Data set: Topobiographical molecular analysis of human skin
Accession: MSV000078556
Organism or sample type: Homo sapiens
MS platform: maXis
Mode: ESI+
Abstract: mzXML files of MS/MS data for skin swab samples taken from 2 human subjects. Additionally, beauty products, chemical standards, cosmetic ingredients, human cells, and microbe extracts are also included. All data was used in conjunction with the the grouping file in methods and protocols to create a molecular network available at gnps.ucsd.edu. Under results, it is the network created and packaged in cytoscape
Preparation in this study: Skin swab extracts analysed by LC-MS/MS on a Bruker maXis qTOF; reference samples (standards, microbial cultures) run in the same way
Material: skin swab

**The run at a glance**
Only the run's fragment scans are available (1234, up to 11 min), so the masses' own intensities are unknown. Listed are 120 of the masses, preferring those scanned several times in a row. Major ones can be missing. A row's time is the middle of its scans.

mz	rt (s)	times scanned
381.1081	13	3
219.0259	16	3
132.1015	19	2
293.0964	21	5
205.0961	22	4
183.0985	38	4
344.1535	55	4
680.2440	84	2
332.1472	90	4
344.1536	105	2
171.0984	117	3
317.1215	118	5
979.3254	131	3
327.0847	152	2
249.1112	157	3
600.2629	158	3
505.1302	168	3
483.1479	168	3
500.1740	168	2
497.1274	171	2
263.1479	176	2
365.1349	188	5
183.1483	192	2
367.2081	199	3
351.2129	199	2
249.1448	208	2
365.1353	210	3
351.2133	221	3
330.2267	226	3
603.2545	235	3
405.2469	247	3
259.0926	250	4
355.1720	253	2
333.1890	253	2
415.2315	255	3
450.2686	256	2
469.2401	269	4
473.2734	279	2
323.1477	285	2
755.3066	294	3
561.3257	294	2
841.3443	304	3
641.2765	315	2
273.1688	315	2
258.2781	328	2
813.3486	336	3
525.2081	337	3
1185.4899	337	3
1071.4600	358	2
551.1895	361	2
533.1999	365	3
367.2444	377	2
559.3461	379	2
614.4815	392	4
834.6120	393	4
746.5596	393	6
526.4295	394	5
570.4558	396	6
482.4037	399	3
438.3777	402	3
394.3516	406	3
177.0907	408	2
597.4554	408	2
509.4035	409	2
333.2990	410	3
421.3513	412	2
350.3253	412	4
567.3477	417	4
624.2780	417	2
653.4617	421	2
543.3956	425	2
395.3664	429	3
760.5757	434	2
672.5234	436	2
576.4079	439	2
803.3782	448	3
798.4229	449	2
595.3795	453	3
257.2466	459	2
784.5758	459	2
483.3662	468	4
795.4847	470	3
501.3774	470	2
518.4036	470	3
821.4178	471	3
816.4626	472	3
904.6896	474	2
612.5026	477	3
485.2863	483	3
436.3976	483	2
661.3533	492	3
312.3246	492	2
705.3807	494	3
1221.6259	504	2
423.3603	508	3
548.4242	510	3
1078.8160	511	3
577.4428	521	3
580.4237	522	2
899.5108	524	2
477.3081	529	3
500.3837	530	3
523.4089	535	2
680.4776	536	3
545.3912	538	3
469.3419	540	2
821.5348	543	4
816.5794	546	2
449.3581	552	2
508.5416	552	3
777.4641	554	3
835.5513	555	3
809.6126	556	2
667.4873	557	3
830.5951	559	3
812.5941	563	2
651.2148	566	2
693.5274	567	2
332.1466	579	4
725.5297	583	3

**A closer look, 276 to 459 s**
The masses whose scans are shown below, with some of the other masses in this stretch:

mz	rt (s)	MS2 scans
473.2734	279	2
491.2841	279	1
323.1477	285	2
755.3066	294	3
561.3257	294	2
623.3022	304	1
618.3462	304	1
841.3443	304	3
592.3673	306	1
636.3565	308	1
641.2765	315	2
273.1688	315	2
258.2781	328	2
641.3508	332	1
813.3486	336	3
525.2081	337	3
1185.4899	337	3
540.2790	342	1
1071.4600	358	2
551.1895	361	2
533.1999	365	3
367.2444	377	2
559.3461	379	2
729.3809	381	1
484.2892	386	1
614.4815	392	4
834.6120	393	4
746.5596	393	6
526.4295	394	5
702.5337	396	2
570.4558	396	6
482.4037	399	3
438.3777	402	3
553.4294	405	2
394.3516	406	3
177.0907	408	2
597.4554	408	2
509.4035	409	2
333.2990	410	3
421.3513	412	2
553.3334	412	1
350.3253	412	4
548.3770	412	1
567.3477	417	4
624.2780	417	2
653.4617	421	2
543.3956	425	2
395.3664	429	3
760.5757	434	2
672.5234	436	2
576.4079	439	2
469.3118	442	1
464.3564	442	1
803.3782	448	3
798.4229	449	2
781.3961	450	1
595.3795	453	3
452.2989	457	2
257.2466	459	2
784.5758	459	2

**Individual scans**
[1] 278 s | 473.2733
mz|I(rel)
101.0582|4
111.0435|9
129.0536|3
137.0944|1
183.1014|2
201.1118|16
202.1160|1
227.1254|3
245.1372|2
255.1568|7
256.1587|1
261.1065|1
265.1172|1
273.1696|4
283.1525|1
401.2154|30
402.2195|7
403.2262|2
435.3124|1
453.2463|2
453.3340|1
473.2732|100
Ion formula C24H41O9+; adduct and structure open. Another ion of the same compound would help confirm this. (p = 0.95).
Assigned peaks:
  473.2732: precursor
  403.2262: C20H35O8+ (C4H6O lost)
  401.2154: C20H33O8+ (C4H8O lost)
  273.1696: C14H25O5+
  255.1568: C14H23O4+
  245.1372: C12H21O5+
  227.1254: C12H19O4+
  201.1118: C10H17O4+
  183.1014: C10H15O3+
  129.0536: C6H9O3+
  111.0435: C6H7O2+
  101.0582: C5H9O2+

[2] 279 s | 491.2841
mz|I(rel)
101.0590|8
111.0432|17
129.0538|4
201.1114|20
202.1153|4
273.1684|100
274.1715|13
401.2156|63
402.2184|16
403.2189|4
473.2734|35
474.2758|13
Tentatively O=C(CCCCC(=O)OCCCCOC(=O)CCCCC(=O)OCCCCO)OCCCCO (C24H42O10, [M+H]+). (p = 0.64). Class: Carboxylic acids and derivatives.
Possible structures for C24H42O10 [M+H]+ (probability):
  O=C(CCCCC(=O)OCCCCOC(=O)CCCCC(=O)OCCCCO)OCCCCO (0.64)
  other (0.36)
Assigned peaks:
  473.2734: C24H41O9+ (H2O lost)
  401.2156: C20H33O8+ (C4H10O2 lost)
  273.1684: C14H25O5+
  201.1114: C10H17O4+
  111.0432: C6H7O2+
  101.0590: C5H9O2+

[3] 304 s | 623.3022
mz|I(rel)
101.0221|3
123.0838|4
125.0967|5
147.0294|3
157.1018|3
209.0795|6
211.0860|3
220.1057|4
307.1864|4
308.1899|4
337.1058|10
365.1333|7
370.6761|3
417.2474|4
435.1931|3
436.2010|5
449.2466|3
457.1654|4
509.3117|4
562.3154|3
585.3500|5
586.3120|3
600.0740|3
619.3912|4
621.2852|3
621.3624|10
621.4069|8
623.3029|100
Tentatively (AA-BD)3 cyclic, O=C1CCCCC(=O)OCCCCOC(=O)CCCCC(=O)OCCCCOC(=O)CCCCC(=O)OCCCCO1 (C30H48O12, [M+Na]+). Another ion of the same compound would help confirm this. (p = 0.50).
Assigned peaks:
  623.3029: precursor
  435.1931: C21H32NaO8+
  157.1018: C12H13+
  147.0294: C5H7O5+
  125.0967: C8H13O+

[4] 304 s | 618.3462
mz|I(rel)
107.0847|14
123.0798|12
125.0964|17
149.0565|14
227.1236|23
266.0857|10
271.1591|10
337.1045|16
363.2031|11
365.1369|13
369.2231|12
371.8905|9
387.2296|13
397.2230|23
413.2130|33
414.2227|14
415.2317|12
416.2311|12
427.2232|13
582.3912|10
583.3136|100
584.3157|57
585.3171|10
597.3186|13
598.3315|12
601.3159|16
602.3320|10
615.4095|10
Elutes with scan 3, and the two masses fit one molecule, C30H48O12, as [M+Na]+ there and [M+NH4]+ here. So this ion is probably C30H52NO12+.
Assigned peaks:
  601.3159: C30H49O12+ (NH3 lost)
  583.3136: C30H47O11+ (H2O + NH3 lost)
  415.2317: C21H35O8+
  413.2130: C21H33O8+
  397.2230: C21H33O7+
  369.2231: C20H33O6+
  337.1045: C20H17O5+
  266.0857: C9H16NO8+
  125.0964: C8H13O+
  123.0798: C8H11O+
  107.0847: C8H11+

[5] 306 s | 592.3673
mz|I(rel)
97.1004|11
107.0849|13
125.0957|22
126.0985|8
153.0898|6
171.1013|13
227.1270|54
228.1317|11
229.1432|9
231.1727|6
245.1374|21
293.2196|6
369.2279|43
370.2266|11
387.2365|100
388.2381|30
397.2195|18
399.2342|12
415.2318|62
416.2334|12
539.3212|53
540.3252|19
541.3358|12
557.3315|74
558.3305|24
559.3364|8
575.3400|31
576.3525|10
Ion formula C29H54NO11+; adduct and structure open. (p = 0.96).
Assigned peaks:
  575.3400: C29H51O11+ (NH3 lost)
  558.3305: C28H48NO10+
  557.3315: C29H49O10+ (H2O + NH3 lost)
  539.3212: C29H47O9+ (2 H2O + NH3 lost)
  415.2318: C21H35O8+
  399.2342: C21H35O7+
  387.2365: C20H35O7+
  369.2279: C20H33O6+
  245.1374: C12H21O5+
  231.1727: C16H23O+
  229.1432: C12H21O4+
  227.1270: C12H19O4+
  171.1013: C9H15O3+
  153.0898: C9H13O2+
  125.0957: C8H13O+
  107.0849: C8H11+
  97.1004: C7H13+

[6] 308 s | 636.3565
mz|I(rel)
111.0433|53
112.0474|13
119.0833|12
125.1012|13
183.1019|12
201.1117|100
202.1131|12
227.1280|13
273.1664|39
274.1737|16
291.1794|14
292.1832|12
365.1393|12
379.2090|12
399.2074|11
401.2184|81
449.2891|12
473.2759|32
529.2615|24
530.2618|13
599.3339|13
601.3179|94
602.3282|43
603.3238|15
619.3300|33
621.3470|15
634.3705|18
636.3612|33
Likely formula C30H50O13 ([M+NH4]+, ion C30H54NO13+). (p = 0.93).
Possible structures for C30H50O13 [M+NH4]+ (probability):
  O=C(O)CCCCC(=O)OCCCCOC(=O)CCCCC(=O)OCCCCOC(=O)CCCCC(=O)OCCCCO (in silico) (0.10)
  other (0.90)
Assigned peaks:
  636.3612: precursor
  619.3300: C30H51O13+ (NH3 lost)
  601.3179: C30H49O12+ (H2O + NH3 lost)
  473.2759: C24H41O9+
  401.2184: C20H33O8+
  365.1393: C15H25O10+
  291.1794: C14H27O6+
  273.1664: C14H25O5+
  227.1280: C12H19O4+
  201.1117: C10H17O4+
  183.1019: C10H15O3+
  119.0833: C9H11+
  111.0433: C6H7O2+

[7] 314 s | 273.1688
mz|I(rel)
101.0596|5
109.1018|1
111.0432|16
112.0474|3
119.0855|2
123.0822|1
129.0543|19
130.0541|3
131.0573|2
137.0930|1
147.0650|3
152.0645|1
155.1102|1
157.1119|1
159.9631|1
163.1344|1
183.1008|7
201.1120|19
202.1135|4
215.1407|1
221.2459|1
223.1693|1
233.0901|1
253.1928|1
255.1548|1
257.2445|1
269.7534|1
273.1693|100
Ion formula C14H25O5+; adduct and structure open. (p = 0.98).
Assigned peaks:
  273.1693: precursor
  255.1548: C14H23O4+ (H2O lost)
  201.1120: C10H17O4+ (C4H8O lost)
  183.1008: C10H15O3+ (C4H10O2 lost)
  147.0650: C6H11O4+
  129.0543: C6H9O3+
  119.0855: C9H11+
  111.0432: C6H7O2+
  109.1018: C8H13+
  101.0596: C5H9O2+

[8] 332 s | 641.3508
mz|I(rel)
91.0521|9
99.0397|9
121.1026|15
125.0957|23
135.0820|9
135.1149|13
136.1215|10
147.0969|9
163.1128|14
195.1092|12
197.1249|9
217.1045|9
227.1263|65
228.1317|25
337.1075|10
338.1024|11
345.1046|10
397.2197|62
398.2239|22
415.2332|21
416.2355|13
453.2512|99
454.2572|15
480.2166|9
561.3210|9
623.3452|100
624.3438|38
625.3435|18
Ion formula C33H53O12+; adduct and structure open. Another ion of the same compound would help confirm this. (p = 0.91).
Assigned peaks:
  623.3452: C33H51O11+ (H2O lost)
  561.3210: C28H49O11+ (C5H4O lost)
  415.2332: C21H35O8+
  397.2197: C21H33O7+
  345.1046: C11H21O12+
  227.1263: C12H19O4+
  217.1045: C10H17O5+
  135.1149: C10H15+
  125.0957: C8H13O+
  91.0521: C7H7+

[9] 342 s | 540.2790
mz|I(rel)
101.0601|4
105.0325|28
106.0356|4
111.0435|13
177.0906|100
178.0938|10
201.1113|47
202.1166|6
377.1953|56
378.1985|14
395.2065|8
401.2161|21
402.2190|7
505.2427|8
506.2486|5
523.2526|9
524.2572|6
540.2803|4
Likely formula C27H38O10 ([M+NH4]+, ion C27H42NO10+). (p = 0.97).
Assigned peaks:
  540.2803: precursor
  523.2526: C27H39O10+ (NH3 lost)
  505.2427: C27H37O9+ (H2O + NH3 lost)
  401.2161: C20H33O8+
  395.2065: C21H31O7+
  377.1953: C21H29O6+
  201.1113: C10H17O4+
  177.0906: C11H13O2+
  111.0435: C6H7O2+
  105.0325: C7H5O+
  101.0601: C5H9O2+

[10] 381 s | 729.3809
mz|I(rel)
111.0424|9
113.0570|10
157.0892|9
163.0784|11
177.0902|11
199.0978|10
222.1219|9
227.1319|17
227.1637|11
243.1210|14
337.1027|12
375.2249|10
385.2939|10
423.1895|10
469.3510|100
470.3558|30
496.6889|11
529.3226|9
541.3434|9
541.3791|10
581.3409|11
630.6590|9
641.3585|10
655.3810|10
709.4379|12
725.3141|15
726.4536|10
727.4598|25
Tentative composition C40H57O12+. Another ion of the same compound would help confirm this.

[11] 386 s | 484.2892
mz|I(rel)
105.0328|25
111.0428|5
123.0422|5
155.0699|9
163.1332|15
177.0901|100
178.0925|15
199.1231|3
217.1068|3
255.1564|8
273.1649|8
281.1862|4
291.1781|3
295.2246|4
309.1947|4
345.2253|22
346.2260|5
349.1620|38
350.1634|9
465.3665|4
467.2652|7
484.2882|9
Likely formula C25H38O8 ([M+NH4]+, ion C25H42NO8+). (p = 0.93). Class: Benzene and substituted derivatives.
Assigned peaks:
  484.2882: precursor
  467.2652: C25H39O8+ (NH3 lost)
  345.2253: C18H33O6+
  273.1649: C14H25O5+
  255.1564: C14H23O4+
  177.0901: C11H13O2+
  163.1332: C8H19O3+
  155.0699: C8H11O3+
  123.0422: C7H7O2+
  111.0428: C6H7O2+
  105.0328: C7H5O+

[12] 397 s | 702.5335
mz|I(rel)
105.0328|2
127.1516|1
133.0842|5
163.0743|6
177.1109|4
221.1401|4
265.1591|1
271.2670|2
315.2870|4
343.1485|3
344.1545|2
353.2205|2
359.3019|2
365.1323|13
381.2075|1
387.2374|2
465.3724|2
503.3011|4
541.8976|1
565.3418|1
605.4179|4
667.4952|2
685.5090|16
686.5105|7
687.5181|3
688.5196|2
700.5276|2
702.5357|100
Ion formula C35H76NO12+; adduct and structure open. (p = 0.94). Class: Organooxygen compounds.
Assigned peaks:
  702.5357: precursor
  685.5090: C35H73O12+ (NH3 lost)
  667.4952: C35H71O11+ (H2O + NH3 lost)
  503.3011: C22H47O12+
  465.3724: C25H53O7+
  344.1545: C12H26NO10+
  315.2870: C19H39O3+
  265.1591: C19H21O+
  177.1109: C8H17O4+
  163.0743: C10H11O2+
  133.0842: C6H13O3+
  105.0328: C7H5O+

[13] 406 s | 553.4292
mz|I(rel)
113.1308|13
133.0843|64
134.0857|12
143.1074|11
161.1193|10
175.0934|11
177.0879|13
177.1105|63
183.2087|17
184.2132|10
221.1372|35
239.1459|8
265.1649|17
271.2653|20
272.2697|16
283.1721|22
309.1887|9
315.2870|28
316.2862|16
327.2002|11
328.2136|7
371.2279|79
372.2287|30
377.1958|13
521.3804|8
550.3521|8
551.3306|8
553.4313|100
Likely formula C29H60O9 ([M+H]+, ion C29H61O9+). (p = 0.91). Class: Organooxygen compounds.
Possible structures for C29H60O9 [M+H]+ (probability):
  CCCCCCCCCCCCCOCCOCCOCCOCCOCCOCCOCCOCCO (0.36)
  CC(C)CCCCCCCCCCOCCOCCOCCOCCOCCOCCOCCOCCO (0.05)
  other (0.59)
Assigned peaks:
  553.4313: precursor
  371.2279: C16H35O9+
  327.2002: C14H31O8+
  315.2870: C19H39O3+
  309.1887: C14H29O7+
  283.1721: C12H27O7+
  265.1649: C12H25O6+
  239.1459: C10H23O6+
  221.1372: C10H21O5+
  183.2087: C13H27+
  177.1105: C8H17O4+
  143.1074: C8H15O2+
  133.0843: C6H13O3+
  113.1308: C8H17+

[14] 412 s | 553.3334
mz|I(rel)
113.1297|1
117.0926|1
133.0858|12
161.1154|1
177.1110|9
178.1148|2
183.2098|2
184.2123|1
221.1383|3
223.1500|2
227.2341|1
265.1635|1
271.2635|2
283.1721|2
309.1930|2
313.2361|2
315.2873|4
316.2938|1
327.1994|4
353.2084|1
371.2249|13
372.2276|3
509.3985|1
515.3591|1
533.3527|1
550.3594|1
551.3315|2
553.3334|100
Likely formula C28H50O9 ([M+Na]+, ion C28H50NaO9+). (p = 0.92). Class: Fatty Acyls. Another ion of the same compound would help confirm this.
Assigned peaks:
  371.2249: C16H35O9+
  327.1994: C14H31O8+
  315.2873: C19H39O3+
  283.1721: C12H27O7+
  271.2635: C17H35O2+
  265.1635: C12H25O6+
  227.2341: C15H31O+
  221.1383: C10H21O5+
  183.2098: C13H27+
  177.1110: C8H17O4+
  161.1154: C8H17O3+
  133.0858: C6H13O3+

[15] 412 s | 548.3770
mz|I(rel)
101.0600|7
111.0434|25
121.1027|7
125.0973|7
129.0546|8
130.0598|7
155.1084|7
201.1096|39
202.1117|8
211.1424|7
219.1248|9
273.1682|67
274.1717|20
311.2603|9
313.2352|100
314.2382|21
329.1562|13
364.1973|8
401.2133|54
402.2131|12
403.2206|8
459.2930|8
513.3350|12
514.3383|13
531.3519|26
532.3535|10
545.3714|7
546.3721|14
Comes out with scan 14, and the two masses fit one molecule, C28H50O9, as [M+Na]+ there and [M+NH4]+ here. The ion is then C28H54NO9+.
Assigned peaks:
  531.3519: C28H51O9+ (NH3 lost)
  514.3383: C27H48NO8+
  513.3350: C28H49O8+ (H2O + NH3 lost)
  459.2930: C24H43O8+ (C4H11NO lost)
  364.1973: C16H30NO8+
  313.2352: C18H33O4+
  273.1682: C14H25O5+
  201.1096: C10H17O4+
  129.0546: C6H9O3+
  111.0434: C6H7O2+
  101.0600: C5H9O2+

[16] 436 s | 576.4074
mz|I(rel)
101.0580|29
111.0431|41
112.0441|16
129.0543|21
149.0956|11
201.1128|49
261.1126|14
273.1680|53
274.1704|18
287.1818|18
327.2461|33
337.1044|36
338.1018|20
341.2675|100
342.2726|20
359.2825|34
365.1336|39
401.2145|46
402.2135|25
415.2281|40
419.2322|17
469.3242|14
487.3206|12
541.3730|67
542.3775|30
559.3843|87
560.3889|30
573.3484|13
Likely formula C30H54O9 ([M+NH4]+, ion C30H58NO9+). (p = 0.93).
Assigned peaks:
  559.3843: C30H55O9+ (NH3 lost)
  541.3730: C30H53O8+ (H2O + NH3 lost)
  487.3206: C26H47O8+ (C4H11NO lost)
  341.2675: C20H37O4+
  287.1818: C15H27O5+
  273.1680: C14H25O5+
  261.1126: C15H17O4+
  201.1128: C10H17O4+
  149.0956: C10H13O+
  129.0543: C6H9O3+
  111.0431: C6H7O2+
  101.0580: C5H9O2+

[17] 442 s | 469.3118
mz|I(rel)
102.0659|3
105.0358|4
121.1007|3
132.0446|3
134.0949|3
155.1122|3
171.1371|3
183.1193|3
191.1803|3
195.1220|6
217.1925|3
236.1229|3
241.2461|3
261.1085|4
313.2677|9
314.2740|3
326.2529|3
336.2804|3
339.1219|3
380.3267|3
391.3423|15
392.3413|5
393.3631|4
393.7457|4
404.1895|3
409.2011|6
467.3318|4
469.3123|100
Tentative composition C24H46NaO7+. Another ion of the same compound would help confirm this.

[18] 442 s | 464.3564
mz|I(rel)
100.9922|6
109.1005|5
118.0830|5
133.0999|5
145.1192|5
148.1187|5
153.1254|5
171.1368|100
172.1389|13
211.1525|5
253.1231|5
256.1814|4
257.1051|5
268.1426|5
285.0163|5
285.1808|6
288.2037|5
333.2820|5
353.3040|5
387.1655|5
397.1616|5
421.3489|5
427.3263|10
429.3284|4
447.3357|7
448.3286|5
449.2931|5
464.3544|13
[M+NH4]+ of C24H46O7; probably Tetraethylene glycol di(2-ethylhexanoate), CCCCC(CC)C(=O)OCCOCCOCCOCCOC(=O)C(CC)CCCC or a near isomer. (p = 0.75).
Possible structures for C24H46O7 [M+NH4]+ (probability):
  Tetraethylene glycol di(2-ethylhexanoate), CCCCC(CC)C(=O)OCCOCCOCCOCCOC(=O)C(CC)CCCC (0.43)
  2-[2-[2-(2-octanoyloxyethoxy)ethoxy]ethoxy]ethyl octanoate, CCCCCCCC(=O)OCCOCCOCCOCCOC(=O)CCCCCCC (0.09)
  CC(C)CCCCC(=O)OCCOCCOCCOCCOC(=O)CCCCC(C)C (0.05)
  CCCCCCCC(=O)OCCOCCOCCOCCOC(=O)C(CC)CCCC (0.04)
  other (0.39)
Assigned peaks:
  464.3544: precursor
  448.3286: C23H46NO7+ (CH4 lost)
  421.3489: C23H49O6+ (HNCO lost)
  353.3040: C22H41O3+
  171.1368: C10H19O2+
  153.1254: C10H17O+
  133.0999: C10H13+
  109.1005: C8H13+

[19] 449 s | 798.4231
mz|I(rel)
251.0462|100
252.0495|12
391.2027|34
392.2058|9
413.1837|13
[2M+NH4]+ of C22H31O4P; probably Isodecyl diphenyl phosphate, CC(C)CCCCCCCOP(=O)(Oc1ccccc1)Oc1ccccc1 or a near isomer. Another ion of the same compound would help confirm this. (p = 0.71)

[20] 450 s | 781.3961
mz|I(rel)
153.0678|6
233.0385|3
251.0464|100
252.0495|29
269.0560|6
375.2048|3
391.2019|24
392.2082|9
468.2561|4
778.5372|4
Elutes with scan 19, and together they fit one molecule, C22H31O4P, as [2M+NH4]+ there and [2M+H]+ here. The ion is then C44H63O8P2+.

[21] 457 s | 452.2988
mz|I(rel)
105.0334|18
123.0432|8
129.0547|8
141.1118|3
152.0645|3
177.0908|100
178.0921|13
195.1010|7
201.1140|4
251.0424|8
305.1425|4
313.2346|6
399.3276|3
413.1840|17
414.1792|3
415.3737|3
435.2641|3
Likely formula C25H38O6 ([M+NH4]+, ion C25H42NO6+). (p = 0.95). Class: Benzene and substituted derivatives.
Assigned peaks:
  313.2346: C18H33O4+
  195.1010: C11H15O3+
  177.0908: C11H13O2+
  129.0547: C6H9O3+
  123.0432: C7H7O2+
  105.0334: C7H5O+

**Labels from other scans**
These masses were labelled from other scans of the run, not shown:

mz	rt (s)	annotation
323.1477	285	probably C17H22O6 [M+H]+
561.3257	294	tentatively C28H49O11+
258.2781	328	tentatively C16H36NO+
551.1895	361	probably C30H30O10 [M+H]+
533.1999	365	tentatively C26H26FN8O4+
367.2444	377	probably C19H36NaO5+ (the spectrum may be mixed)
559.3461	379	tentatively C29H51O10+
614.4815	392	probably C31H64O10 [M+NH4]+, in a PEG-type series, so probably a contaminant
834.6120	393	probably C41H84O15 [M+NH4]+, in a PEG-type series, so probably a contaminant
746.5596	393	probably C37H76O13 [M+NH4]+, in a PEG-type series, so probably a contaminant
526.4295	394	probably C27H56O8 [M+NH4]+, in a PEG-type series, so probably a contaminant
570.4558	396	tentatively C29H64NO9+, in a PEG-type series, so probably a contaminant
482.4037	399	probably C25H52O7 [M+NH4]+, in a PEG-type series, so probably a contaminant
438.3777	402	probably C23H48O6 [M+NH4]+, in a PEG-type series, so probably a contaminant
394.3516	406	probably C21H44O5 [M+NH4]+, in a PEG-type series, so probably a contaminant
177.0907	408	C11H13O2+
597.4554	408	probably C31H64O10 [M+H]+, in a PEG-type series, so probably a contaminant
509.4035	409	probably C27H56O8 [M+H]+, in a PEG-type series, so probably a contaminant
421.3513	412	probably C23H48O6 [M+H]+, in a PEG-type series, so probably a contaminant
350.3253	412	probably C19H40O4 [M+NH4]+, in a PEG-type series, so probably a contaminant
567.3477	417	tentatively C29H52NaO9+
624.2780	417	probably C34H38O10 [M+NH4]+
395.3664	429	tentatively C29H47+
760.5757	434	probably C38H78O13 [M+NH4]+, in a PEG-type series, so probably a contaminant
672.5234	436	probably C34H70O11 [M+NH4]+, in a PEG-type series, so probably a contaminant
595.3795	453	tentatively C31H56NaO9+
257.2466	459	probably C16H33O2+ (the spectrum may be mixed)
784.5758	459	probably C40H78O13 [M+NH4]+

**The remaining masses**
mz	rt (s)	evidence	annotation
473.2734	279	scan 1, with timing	probably [M+H-H2O]+ of the molecule that gives 491.2841 (C24H42O10), usually a lab contaminant
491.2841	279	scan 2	tentatively O=C(CCCCC(=O)OCCCCOC(=O)CCCCC(=O)OCCCCO)OCCCCO, C24H42O10 [M+H]+, usually a lab contaminant
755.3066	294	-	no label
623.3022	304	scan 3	tentatively (AA-BD)3 cyclic, C30H48O12 [M+Na]+, usually a lab contaminant
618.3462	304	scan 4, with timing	probably [M+NH4]+ of the molecule that gives 623.3022 (tentatively (AA-BD)3 cyclic), usually a lab contaminant
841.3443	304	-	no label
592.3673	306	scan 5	C29H54NO11+
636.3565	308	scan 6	probably C30H50O13 [M+NH4]+
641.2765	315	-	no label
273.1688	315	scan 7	C14H25O5+
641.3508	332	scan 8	probably C33H53O12+
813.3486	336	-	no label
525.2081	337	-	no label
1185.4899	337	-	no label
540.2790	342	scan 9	probably C27H38O10 [M+NH4]+
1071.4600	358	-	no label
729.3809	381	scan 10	tentatively C40H57O12+
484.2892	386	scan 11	probably C25H38O8 [M+NH4]+
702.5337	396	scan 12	C35H76NO12+, in a PEG-type series, so probably a contaminant
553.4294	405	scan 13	probably C29H60O9 [M+H]+, in a PEG-type series, so probably a contaminant
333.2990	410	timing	probably [M+H]+ of the molecule that gives 350.3253 (C19H40O4), in a PEG-type series, so probably a contaminant
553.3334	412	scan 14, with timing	probably [M+Na]+ of the molecule that gives 548.3770 (C28H50O9)
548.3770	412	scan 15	probably C28H50O9 [M+NH4]+
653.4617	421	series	likely a PEG-type polymer or detergent, one of a series with steps of C2H4O
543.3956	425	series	likely a PEG-type polymer or detergent, one of a series with steps of C2H4O
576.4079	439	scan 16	probably C30H54O9 [M+NH4]+
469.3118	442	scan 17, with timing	probably [M+Na]+ of the molecule that gives 464.3564 (likely Tetraethylene glycol di(2-ethylhexanoate) or an isomer), usually a lab contaminant
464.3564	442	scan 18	likely Tetraethylene glycol di(2-ethylhexanoate) or an isomer, C24H46O7 [M+NH4]+, usually a lab contaminant
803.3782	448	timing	probably [2M+Na]+ of the molecule that gives 798.4229 (likely Isodecyl diphenyl phosphate or an isomer), usually a lab contaminant
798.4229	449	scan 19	likely Isodecyl diphenyl phosphate or an isomer, C22H31O4P [2M+NH4]+, usually a lab contaminant
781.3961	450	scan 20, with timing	probably [2M+H]+ of the molecule that gives 798.4229 (likely Isodecyl diphenyl phosphate or an isomer), usually a lab contaminant
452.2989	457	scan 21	probably C25H38O6 [M+NH4]+

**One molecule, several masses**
- At 279 s, 2 masses probably come from one molecule, tentatively O=C(CCCCC(=O)OCCCCOC(=O)CCCCC(=O)OCCCCO)OCCCCO (C24H42O10), usually a lab contaminant: 491.2841 [M+H]+ and 473.2734 [M+H-H2O]+.
- At 304 s, 2 masses probably come from one molecule, tentatively (AA-BD)3 cyclic (C30H48O12), usually a lab contaminant: 623.3022 [M+Na]+ and 618.3462 [M+NH4]+.
- At 412 s, 2 masses probably come from one molecule, C19H40O4, in a PEG-type series, so probably a contaminant: 350.3253 [M+NH4]+ and 333.2990 [M+H]+.
- At 412 s, 2 masses probably come from one molecule, C28H50O9: 548.3770 [M+NH4]+ and 553.3334 [M+Na]+.
- At 442 s, 2 masses probably come from one molecule, likely Tetraethylene glycol di(2-ethylhexanoate) or an isomer (C24H46O7), usually a lab contaminant: 464.3564 [M+NH4]+ and 469.3118 [M+Na]+.
- At 449 s, 3 masses probably come from one molecule, likely Isodecyl diphenyl phosphate or an isomer (C22H31O4P), usually a lab contaminant: 798.4229 [2M+NH4]+, 781.3961 [2M+H]+ and 803.3782 [2M+Na]+.